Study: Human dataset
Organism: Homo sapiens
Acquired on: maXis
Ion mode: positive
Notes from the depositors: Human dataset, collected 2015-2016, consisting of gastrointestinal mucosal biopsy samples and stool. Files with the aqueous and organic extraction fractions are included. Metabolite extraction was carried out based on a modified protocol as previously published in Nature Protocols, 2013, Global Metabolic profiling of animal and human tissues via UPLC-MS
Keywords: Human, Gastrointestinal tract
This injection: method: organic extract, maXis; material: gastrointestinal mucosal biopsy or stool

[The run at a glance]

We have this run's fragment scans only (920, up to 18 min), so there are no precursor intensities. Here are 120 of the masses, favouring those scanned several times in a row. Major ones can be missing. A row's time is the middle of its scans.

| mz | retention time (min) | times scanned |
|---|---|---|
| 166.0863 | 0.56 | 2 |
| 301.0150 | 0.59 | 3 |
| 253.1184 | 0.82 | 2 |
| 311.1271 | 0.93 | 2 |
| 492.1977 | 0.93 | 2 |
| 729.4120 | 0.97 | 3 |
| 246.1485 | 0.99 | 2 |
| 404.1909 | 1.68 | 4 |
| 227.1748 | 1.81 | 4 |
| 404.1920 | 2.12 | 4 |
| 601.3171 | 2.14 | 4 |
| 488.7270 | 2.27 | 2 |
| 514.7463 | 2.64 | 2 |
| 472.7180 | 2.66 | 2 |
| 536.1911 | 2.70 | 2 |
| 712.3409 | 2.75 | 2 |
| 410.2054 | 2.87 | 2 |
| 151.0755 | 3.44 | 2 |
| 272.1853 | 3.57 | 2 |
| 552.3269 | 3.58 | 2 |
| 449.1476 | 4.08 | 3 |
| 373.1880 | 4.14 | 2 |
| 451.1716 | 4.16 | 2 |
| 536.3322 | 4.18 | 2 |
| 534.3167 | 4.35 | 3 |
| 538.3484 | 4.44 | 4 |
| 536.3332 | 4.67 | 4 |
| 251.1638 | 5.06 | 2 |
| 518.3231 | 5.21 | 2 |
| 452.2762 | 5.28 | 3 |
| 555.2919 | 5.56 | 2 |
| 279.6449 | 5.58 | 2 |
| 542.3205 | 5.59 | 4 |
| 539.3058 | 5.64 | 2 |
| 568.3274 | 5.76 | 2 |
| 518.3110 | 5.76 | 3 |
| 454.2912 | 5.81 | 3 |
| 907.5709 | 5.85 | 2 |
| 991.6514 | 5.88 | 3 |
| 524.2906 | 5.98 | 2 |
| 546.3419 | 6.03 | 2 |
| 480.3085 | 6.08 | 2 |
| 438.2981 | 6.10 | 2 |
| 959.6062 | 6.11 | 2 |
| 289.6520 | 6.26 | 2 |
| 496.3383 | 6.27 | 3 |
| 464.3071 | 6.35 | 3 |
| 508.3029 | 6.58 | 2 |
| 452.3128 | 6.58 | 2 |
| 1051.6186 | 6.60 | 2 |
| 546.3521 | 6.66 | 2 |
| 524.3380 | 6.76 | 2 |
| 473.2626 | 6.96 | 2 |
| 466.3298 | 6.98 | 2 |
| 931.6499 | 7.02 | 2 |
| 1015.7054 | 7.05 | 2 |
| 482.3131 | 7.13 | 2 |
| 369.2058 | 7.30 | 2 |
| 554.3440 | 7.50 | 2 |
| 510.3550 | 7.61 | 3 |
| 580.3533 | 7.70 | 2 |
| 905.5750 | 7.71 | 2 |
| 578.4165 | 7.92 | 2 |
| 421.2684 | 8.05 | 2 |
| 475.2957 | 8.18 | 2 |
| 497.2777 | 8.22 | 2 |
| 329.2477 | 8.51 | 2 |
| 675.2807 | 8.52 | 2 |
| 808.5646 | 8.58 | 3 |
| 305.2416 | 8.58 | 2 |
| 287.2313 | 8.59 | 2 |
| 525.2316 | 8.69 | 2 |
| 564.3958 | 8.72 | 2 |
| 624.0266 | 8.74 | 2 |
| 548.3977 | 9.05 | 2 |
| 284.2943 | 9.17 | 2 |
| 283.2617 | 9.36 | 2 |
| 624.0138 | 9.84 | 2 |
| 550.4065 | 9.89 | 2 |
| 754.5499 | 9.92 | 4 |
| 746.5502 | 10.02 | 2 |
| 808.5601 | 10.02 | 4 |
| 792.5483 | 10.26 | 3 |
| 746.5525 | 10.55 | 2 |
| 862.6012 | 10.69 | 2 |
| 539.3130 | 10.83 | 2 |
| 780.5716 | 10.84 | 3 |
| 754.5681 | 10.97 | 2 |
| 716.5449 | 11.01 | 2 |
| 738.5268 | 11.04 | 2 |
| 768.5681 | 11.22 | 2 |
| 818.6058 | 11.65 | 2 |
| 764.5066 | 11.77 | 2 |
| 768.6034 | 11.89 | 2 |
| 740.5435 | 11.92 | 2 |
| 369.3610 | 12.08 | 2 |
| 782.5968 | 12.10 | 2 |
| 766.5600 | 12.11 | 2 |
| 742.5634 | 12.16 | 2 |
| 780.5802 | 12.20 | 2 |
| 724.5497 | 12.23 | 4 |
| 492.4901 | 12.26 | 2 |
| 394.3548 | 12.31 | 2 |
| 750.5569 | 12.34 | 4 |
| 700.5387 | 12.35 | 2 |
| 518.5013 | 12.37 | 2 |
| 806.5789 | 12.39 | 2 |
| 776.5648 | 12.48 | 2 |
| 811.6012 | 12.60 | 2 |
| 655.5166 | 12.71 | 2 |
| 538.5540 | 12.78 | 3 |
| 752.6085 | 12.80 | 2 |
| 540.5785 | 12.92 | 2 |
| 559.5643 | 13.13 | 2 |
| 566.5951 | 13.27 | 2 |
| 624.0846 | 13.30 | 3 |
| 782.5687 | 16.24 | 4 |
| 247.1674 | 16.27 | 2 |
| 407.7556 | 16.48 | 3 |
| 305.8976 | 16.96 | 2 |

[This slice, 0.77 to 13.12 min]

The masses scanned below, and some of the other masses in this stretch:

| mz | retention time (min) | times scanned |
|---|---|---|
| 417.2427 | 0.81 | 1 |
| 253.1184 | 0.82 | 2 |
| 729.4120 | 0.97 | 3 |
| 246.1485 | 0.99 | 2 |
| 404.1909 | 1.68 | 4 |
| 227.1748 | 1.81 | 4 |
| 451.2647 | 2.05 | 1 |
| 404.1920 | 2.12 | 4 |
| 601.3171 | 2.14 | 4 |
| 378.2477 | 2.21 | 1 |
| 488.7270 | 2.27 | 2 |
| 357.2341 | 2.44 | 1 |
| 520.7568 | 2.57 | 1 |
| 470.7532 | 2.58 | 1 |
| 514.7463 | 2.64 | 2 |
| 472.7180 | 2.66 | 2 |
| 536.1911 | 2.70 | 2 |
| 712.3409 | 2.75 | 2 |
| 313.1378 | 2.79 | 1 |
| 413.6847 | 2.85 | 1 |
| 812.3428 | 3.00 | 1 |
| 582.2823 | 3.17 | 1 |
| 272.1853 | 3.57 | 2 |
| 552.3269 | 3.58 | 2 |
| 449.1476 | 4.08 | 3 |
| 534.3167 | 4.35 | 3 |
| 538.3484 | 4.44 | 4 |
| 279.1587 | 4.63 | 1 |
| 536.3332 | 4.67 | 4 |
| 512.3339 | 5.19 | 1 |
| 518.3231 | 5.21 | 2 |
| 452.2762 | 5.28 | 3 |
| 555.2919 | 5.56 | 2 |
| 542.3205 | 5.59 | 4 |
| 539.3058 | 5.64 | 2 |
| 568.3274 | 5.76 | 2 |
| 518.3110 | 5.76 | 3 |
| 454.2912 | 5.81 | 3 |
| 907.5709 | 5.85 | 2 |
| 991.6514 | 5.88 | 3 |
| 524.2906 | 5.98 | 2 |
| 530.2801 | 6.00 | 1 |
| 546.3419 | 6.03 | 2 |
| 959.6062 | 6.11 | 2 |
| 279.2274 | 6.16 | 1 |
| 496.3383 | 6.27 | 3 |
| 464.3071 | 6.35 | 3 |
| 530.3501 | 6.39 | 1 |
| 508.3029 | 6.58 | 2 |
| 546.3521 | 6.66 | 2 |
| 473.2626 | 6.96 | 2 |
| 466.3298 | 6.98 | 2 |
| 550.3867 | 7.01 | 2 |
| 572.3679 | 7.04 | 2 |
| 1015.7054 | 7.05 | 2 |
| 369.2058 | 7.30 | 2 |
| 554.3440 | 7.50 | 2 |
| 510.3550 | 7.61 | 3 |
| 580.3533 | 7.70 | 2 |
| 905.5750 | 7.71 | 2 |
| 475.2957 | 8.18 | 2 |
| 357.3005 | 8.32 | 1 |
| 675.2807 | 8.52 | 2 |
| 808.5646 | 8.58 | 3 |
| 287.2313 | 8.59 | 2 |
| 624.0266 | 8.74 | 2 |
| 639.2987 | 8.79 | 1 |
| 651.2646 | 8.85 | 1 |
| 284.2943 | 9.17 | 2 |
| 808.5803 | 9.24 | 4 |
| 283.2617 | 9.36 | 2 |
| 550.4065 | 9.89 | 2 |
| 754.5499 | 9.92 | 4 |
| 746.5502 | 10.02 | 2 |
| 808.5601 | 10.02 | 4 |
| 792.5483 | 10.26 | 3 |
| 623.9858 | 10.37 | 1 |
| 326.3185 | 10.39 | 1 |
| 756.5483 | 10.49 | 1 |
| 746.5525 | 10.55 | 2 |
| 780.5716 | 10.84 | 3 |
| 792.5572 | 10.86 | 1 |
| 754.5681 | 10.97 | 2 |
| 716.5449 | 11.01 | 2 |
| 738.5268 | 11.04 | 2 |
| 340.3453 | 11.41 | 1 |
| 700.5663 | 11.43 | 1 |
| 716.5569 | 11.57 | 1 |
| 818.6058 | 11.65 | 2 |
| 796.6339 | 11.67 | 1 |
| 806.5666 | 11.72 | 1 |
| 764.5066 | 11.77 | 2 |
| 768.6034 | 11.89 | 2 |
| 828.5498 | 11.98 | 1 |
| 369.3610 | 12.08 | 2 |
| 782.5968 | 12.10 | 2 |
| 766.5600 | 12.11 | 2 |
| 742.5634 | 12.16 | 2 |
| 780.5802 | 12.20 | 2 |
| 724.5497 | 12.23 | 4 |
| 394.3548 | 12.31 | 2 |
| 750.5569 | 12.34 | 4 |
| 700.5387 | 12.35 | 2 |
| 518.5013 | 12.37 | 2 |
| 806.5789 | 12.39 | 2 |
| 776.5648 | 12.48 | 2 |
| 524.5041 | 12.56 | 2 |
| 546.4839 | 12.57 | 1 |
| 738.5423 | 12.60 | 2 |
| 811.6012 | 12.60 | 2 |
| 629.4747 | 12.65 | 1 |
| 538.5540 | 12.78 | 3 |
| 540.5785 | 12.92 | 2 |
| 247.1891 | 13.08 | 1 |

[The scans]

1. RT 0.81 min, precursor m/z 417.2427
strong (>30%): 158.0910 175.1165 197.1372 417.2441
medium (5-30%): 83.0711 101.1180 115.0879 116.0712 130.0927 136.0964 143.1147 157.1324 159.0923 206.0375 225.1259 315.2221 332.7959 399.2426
Composition C17H33N6O6+; not identified further. A better scan would help confirm this.

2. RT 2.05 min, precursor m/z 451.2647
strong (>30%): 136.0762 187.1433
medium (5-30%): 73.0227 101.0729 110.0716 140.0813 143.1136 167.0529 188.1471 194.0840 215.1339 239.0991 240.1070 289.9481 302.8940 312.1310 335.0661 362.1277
By mass alone: 140.0813 C6H10N3O+, 136.0762 C8H10NO+. Possible markers: 136.0762 (tyrosine immonium).

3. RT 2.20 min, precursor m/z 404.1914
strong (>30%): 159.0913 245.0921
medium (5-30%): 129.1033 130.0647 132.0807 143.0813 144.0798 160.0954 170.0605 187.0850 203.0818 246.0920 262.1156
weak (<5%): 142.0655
Ion C19H26N5O5+, likely [M+H]+ of C19H25N5O5; structure open.
Annotated peaks:
  129.1033 C6H13N2O+
  130.0647 C9H8N+
  132.0807 C9H10N+
  142.0655 C10H8N+
  143.0813 C6H11N2O2+
  144.0798 C10H10N+
  159.0913 C10H11N2+
  170.0605 C11H8NO+
  203.0818 C11H11N2O2+
  245.0921 C13H13N2O3+ (C6H13N3O2 lost)
  246.0920 C17H12NO+
  262.1156 C8H16N5O5+ (C11H10 lost)
Candidates for C19H25N5O5 [M+H]+, with the chance of each:
  CC(N)C(=O)NC(C)C(=O)NC(Cc1c[nH]c2ccccc12)C(=O)NCC(=O)O (in silico), p=0.22
  something else, p=0.78

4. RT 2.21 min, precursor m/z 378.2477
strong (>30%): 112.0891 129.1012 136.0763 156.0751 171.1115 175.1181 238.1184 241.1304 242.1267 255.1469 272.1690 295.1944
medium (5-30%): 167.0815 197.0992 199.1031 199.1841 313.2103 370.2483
By mass alone: 136.0763 C8H10NO+. Possible markers: 136.0763 (tyrosine immonium).

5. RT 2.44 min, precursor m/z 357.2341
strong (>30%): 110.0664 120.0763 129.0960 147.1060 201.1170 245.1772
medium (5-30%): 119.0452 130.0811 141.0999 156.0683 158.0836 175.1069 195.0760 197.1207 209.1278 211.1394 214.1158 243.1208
No annotation.

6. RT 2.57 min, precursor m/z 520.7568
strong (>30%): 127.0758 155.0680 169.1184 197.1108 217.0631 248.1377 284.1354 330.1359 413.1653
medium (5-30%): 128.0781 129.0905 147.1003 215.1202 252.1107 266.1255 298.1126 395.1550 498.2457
By mass alone: 127.0758 C7H11O2+.

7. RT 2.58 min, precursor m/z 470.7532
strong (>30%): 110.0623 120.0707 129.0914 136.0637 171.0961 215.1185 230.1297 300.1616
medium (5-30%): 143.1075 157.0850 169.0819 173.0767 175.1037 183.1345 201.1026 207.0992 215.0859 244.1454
By mass alone: 143.1075 C8H15O2+, 129.0914 C7H13O2+.

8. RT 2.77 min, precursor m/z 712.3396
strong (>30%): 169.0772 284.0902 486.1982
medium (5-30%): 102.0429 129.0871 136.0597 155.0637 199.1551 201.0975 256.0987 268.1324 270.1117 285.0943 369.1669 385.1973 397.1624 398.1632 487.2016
Not annotated.

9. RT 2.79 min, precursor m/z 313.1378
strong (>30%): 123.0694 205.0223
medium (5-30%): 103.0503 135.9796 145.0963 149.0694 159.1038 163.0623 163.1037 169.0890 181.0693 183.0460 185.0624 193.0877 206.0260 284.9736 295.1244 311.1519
By mass alone: 145.0963 C6H13N2O2+.

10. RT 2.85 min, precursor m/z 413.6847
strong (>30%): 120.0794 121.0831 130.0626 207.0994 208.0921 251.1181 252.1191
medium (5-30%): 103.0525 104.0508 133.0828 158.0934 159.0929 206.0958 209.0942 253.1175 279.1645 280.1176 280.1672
Unassigned.

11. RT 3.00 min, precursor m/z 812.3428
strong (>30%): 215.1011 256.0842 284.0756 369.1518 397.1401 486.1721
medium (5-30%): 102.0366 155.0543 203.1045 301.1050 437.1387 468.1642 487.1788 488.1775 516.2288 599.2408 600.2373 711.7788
Tentative composition C42H50N7O8S+.
Annotated peaks:
  102.0366 C4H8NS+
  155.0543 C4H11O6+
  203.1045 C9H11N6+
  215.1011 C7H13N5O3+•

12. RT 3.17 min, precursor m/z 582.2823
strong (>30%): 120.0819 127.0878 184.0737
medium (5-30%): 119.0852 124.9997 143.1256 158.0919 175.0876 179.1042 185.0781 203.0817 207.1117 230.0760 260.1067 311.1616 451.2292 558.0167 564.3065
By mass alone: 158.0919 C6H12N3O2+, 120.0819 C8H10N+, 119.0852 C9H11+. Possible markers: 120.0819 (phenylalanine immonium).

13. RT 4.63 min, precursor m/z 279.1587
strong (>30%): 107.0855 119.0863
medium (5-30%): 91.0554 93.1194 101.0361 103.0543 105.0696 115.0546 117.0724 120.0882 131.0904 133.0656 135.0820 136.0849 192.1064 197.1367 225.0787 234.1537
Composition C16H23O4+; not identified further.
Annotated peaks:
  103.0543 C8H7+ (C8H16O4 lost)
  105.0696 C8H9+ (C8H14O4 lost)
  107.0855 C8H11+ (C8H12O4 lost)
  115.0546 C9H7+ (C7H16O4 lost)
  119.0863 C9H11+ (C7H12O4 lost)
  133.0656 C9H9O+ (C7H14O3 lost)

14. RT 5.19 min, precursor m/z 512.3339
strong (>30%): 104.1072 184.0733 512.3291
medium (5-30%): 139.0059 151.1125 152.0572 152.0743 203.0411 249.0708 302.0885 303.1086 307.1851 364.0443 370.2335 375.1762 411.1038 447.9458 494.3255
Composition C24H51NO8P+; not identified further.
Annotated peaks:
  104.1072 C5H14NO+
  151.1125 C10H15O+
  184.0733 C5H15NO4P+
  370.2335 C16H37NO6P+ (C8H14O2 lost)
  494.3255 C24H49NO7P+ (H2O lost)
  512.3291 C24H51NO8P+ precursor

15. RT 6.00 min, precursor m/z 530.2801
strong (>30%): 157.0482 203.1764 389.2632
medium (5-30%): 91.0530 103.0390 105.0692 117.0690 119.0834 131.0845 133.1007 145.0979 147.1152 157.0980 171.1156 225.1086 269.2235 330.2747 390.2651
Precursor loses C2H8NO4P to 389.2632. By mass alone: 133.1007 C10H13+, 103.0390 C4H7O3+.

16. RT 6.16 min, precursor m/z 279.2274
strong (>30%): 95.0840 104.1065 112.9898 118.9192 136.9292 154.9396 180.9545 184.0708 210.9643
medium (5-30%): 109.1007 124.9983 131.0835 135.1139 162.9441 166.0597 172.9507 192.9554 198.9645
By mass alone: 104.1065 C5H14NO+. Possible markers: 104.1065 (choline).

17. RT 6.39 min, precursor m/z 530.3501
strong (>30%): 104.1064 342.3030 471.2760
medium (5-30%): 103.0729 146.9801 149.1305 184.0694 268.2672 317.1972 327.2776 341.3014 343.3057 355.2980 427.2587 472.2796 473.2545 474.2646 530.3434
Precursor loses C3H9N to 471.2760. By mass alone: 104.1064 C5H14NO+. Possible markers: 104.1064 (choline).

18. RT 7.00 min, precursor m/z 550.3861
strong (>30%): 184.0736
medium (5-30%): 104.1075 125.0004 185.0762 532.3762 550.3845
Lipid: LPC 20:1 (C28H56NO7P, [M+H]+).
Annotated peaks:
  104.1075 C5H14NO+
  125.0004 C2H6O4P+
  184.0736 C5H15NO4P+
  532.3762 C28H55NO6P+ (H2O lost)
  550.3845 C28H57NO7P+ precursor

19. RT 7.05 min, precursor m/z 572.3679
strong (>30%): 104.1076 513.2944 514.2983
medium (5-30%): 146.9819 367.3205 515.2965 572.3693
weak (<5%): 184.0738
Elutes with scan 18, and the two masses fit one molecule, C28H56NO7P, as [M+H]+ there and [M+Na]+ here. So this ion is probably C28H56NNaO7P+.
Annotated peaks:
  104.1076 C5H14NO+
  146.9819 C2H5NaO4P+
  513.2944 C25H47NaO7P+ (C3H9N lost)
  572.3693 C28H56NNaO7P+ precursor

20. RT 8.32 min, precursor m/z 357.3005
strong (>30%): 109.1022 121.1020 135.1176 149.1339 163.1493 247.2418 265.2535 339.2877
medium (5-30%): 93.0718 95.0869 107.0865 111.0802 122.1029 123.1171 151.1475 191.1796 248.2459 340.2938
Level 3: C21H40O4 | [M+H]+ | MG 18:1 or isomer.
Annotated peaks:
  107.0865 C8H11+
  109.1022 C8H13+
  111.0802 C7H11O+
  121.1020 C9H13+
  123.1171 C9H15+
  135.1176 C10H15+
  151.1475 C11H19+
  191.1796 C14H23+
  247.2418 C18H31+
  265.2535 C18H33O+ (C3H8O3 lost)
  339.2877 C21H39O3+ (H2O lost)

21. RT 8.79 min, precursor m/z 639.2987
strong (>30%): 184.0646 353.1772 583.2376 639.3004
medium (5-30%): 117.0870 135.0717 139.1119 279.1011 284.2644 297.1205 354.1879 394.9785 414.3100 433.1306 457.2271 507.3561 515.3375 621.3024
Precursor loses C4H8 to 583.2376.

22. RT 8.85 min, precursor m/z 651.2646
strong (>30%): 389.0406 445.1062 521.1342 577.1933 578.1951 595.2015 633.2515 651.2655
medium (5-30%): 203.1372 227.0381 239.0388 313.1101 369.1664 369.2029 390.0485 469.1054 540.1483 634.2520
Formula only (level 4): C32H33F3N8O4, [M+H]+.
Annotated peaks:
  521.1342 C26H18F3N5O4+•
  577.1933 C28H24F3N8O3+ (C4H10O lost)
  595.2015 C28H26F3N8O4+ (C4H8 lost)
  633.2515 C32H32F3N8O3+ (H2O lost)
  651.2655 C32H34F3N8O4+ precursor

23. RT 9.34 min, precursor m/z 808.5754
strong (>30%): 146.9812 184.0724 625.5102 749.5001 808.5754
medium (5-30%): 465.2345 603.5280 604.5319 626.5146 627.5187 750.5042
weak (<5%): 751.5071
Tentative: PC 36:2 (C44H84NO8P, [M+Na]+).
Annotated peaks:
  146.9812 C2H5NaO4P+
  808.5754 C44H84NNaO8P+ precursor

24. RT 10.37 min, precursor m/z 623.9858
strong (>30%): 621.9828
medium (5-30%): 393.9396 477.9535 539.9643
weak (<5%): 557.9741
Likely inorganic or metal-containing ion.

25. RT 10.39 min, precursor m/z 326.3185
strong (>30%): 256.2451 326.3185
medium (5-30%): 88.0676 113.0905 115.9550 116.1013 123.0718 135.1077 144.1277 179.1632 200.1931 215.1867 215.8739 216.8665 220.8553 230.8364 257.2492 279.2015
Not annotated.

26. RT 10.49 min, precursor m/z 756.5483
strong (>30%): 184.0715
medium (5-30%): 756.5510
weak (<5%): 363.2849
Tentative composition C42H79NO8P+. A better scan would help confirm this.

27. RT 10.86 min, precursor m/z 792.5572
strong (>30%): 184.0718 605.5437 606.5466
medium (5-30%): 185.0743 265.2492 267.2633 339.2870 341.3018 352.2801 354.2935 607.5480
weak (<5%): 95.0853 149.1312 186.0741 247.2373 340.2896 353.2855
The ion is best explained as C45H79NO8P+.
Annotated peaks:
  95.0853 C7H11+
  606.5466 C38H72NO4+ (C7H7O4P lost)

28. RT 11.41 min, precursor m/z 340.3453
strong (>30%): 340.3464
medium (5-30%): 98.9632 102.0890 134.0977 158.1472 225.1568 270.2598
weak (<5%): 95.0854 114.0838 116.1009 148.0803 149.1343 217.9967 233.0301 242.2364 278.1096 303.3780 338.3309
By mass alone: 95.0854 C7H11+.

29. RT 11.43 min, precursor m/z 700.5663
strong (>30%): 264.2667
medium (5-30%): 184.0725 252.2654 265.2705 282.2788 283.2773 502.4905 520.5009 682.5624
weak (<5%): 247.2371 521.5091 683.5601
Tentative composition C40H78NO8+. A better scan would help confirm this.

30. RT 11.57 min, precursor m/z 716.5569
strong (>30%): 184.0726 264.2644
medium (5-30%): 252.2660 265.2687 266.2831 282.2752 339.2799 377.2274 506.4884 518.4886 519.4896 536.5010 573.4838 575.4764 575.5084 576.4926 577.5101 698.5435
ether phosphatidylcholine; PC O-32:2; C40H78NO7P; [M+H]+.
Annotated peaks:
  184.0726 C5H15NO4P+
  266.2831 C18H36N+
  536.5010 C34H66NO3+ (C6H13O4P lost)

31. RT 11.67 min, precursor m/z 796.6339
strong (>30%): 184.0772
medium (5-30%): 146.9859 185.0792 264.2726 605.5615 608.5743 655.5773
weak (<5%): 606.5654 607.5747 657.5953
Tentative composition C45H87N3O6P+.
Annotated peaks:
  607.5747 C38H75N2O3+ (C7H12NO3P lost)

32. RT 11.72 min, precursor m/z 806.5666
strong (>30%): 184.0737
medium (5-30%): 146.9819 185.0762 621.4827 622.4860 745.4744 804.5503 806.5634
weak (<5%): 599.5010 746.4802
Ion C46H81NO8P+, likely [M+H]+ of C46H80NO8P; structure open.
Annotated peaks:
  184.0737 C5H15NO4P+
  599.5010 C39H67O4+
  621.4827 C34H70O7P+ (C12H11NO lost)
  622.4860 C40H64NO4+
  806.5634 C46H81NO8P+ precursor

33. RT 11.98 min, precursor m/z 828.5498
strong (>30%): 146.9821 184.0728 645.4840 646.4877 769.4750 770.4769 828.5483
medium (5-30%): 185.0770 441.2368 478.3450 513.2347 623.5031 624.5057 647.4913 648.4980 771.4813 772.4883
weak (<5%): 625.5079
Composition C46H80NNaO8P+; not identified further.
Annotated peaks:
  146.9821 C2H5NaO4P+
  769.4750 C43H71NaO8P+ (C3H9N lost)
  770.4769 C42H70NNaO8P+ (C4H10 lost)
  772.4883 C42H72NNaO8P+ (C4H8 lost)
  828.5483 C46H80NNaO8P+ precursor

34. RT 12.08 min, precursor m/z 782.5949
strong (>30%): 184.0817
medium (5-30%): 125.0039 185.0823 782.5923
Tentative composition C45H83NO7P+. What was isolated is the M+2 isotope of that ion.

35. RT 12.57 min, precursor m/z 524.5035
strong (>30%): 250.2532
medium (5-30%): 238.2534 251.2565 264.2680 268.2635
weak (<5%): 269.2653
Ion C33H66NO3+, likely [M+H]+ of C33H65NO3; structure open. Likely class: Sphingolipids.
Annotated peaks:
  238.2534 C16H32N+
  250.2532 C17H32N+
  264.2680 C18H34N+
  268.2635 C17H34NO+

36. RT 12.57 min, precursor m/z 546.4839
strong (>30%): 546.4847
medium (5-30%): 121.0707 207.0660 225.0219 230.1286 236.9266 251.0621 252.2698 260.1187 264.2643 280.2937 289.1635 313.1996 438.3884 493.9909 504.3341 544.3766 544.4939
Elutes with scan 35, and together they fit one molecule, C33H65NO3, as [M+H]+ there and [M+Na]+ here. So this ion is probably C33H65NNaO3+.

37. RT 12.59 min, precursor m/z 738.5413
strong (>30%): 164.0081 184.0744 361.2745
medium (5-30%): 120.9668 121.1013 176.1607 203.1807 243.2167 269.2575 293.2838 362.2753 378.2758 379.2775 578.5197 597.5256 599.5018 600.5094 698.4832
Composition C42H77NO7P+; not identified further.
Annotated peaks:
  121.1013 C9H13+
  184.0744 C5H15NO4P+
  203.1807 C15H23+
  293.2838 C20H37O+
  361.2745 C23H37O3+
  378.2758 C19H41NO4P+
  597.5256 C40H69O3+ (C2H8NO4P lost)
  599.5018 C39H67O4+ (C3H10NO3P lost)
  600.5094 C35H71NO4P+ (C7H6O3 lost)

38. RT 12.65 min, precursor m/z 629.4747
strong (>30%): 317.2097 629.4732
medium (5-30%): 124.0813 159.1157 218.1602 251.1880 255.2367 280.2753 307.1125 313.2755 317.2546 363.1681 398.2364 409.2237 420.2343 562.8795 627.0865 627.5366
Tentative composition C37H66NaO6+.

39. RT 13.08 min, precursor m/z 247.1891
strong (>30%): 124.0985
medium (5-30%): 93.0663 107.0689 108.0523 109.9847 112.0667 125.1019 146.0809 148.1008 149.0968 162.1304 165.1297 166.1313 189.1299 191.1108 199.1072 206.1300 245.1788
Possibly a dimer of the ion at 124.0985.

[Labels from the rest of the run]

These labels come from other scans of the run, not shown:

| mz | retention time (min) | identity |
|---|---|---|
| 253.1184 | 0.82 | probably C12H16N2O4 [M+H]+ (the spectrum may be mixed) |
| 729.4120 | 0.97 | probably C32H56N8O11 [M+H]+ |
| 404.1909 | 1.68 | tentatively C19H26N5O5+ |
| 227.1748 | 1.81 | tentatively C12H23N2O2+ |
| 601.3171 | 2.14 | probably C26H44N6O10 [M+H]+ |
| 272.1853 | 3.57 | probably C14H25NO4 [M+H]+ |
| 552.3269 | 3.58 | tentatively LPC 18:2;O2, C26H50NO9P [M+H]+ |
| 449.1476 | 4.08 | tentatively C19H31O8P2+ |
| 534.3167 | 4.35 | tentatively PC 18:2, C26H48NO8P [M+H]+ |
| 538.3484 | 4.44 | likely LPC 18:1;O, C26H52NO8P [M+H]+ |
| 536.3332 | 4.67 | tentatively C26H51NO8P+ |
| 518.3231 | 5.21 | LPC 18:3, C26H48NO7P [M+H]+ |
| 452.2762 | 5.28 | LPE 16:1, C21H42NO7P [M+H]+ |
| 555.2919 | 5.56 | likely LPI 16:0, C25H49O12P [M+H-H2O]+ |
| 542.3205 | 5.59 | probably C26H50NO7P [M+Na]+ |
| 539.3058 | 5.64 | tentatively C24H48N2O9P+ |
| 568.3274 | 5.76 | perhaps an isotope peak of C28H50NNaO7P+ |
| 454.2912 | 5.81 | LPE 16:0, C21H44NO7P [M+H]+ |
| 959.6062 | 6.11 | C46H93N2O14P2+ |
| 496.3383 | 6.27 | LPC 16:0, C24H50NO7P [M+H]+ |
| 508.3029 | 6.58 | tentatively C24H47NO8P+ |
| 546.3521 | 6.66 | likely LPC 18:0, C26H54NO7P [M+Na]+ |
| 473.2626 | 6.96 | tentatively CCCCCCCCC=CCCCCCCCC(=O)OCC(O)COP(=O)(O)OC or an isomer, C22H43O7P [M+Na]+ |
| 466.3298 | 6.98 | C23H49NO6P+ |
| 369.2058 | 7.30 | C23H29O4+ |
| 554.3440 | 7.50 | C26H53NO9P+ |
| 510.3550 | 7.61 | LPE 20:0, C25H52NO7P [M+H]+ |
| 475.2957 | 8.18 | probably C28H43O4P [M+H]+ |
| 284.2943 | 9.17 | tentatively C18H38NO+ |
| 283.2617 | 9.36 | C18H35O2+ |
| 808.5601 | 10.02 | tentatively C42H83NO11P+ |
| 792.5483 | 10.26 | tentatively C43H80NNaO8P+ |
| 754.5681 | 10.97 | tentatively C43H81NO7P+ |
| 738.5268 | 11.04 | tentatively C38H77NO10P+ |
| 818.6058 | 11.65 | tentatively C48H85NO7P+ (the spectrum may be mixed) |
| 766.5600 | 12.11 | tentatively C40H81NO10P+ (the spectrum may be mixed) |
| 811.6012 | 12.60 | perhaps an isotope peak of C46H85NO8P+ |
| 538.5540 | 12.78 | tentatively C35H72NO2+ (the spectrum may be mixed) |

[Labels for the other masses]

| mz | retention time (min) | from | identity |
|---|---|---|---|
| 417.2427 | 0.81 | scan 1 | probably C17H33N6O6+ |
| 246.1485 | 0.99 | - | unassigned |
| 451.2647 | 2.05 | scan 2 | unassigned |
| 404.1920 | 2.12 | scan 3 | probably C19H25N5O5 [M+H]+ |
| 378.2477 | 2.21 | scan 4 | unassigned |
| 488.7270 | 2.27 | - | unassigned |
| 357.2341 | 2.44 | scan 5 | unassigned |
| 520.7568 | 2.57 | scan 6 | unassigned |
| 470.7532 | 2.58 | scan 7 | unassigned |
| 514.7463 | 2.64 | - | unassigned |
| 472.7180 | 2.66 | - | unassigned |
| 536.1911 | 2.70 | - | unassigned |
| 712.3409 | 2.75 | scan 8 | unassigned |
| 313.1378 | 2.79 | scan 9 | unassigned |
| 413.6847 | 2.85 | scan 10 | unassigned |
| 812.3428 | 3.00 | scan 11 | tentatively C42H50N7O8S+ |
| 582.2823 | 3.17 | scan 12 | unassigned |
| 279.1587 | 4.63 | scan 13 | C16H23O4+ |
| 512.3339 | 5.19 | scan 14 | C24H51NO8P+ |
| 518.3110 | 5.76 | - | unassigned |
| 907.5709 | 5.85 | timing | probably [2M+H]+ of the molecule that gives 454.2912 (LPE 16:0) |
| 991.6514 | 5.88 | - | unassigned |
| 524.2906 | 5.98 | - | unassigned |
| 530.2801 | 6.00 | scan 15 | unassigned |
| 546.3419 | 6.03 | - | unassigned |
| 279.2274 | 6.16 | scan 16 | unassigned |
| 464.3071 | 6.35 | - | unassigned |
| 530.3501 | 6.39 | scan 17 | unassigned |
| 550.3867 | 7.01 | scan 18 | LPC 20:1, C28H56NO7P [M+H]+ |
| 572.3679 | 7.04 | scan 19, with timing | probably [M+Na]+ of the molecule that gives 550.3867 (LPC 20:1) |
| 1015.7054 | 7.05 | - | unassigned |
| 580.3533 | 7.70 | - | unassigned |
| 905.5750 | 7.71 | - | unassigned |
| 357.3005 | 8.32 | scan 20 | tentatively MG 18:1 or an isomer, C21H40O4 [M+H]+ |
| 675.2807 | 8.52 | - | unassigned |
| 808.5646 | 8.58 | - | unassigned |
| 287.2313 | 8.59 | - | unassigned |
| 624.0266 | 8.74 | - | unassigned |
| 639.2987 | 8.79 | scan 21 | unassigned |
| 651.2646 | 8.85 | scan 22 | probably C32H33F3N8O4 [M+H]+ |
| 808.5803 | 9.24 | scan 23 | tentatively PC 36:2 or an isomer, C44H84NO8P [M+Na]+ |
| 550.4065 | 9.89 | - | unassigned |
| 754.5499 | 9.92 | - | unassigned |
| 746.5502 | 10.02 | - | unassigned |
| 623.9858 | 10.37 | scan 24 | probably an inorganic or metal-containing ion |
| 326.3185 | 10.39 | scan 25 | unassigned |
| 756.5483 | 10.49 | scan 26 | tentatively C42H79NO8P+ |
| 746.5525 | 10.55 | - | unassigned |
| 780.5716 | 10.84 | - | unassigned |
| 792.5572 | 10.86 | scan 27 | C45H79NO8P+ |
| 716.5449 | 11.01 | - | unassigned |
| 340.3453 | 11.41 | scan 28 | unassigned |
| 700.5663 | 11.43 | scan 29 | tentatively C40H78NO8+ |
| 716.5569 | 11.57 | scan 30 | PC O-32:2, C40H78NO7P [M+H]+ |
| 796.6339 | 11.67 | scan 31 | tentatively C45H87N3O6P+ |
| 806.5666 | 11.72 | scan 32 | probably C46H80NO8P [M+H]+ |
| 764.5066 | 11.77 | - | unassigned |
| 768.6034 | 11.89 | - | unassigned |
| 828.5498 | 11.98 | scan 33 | C46H80NNaO8P+ |
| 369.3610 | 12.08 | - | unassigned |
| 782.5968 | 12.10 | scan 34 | perhaps an isotope peak of C45H83NO7P+ |
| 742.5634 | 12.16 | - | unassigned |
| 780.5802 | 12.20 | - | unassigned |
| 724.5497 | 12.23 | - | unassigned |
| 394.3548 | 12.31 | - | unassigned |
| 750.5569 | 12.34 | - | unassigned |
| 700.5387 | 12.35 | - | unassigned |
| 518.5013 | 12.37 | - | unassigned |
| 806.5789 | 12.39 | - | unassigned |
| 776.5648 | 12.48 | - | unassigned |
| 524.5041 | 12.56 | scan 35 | probably C33H65NO3 [M+H]+ |
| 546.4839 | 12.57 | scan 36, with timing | probably [M+Na]+ of the molecule that gives 524.5041 (C33H65NO3) |
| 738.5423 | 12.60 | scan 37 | C42H77NO7P+ |
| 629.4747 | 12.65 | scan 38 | tentatively C37H66NaO6+ |
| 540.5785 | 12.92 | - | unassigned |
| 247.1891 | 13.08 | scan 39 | unassigned |

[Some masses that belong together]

- At 5.81 min, 2 masses probably come from one molecule, LPE 16:0 (C21H44NO7P): 454.2912 [M+H]+ and 907.5709 [2M+H]+.
- At 7.01 min, 2 masses probably come from one molecule, LPC 20:1 (C28H56NO7P): 550.3867 [M+H]+ and 572.3679 [M+Na]+.
- At 12.56 min, 2 masses probably come from one molecule, C33H65NO3: 524.5041 [M+H]+ and 546.4839 [M+Na]+.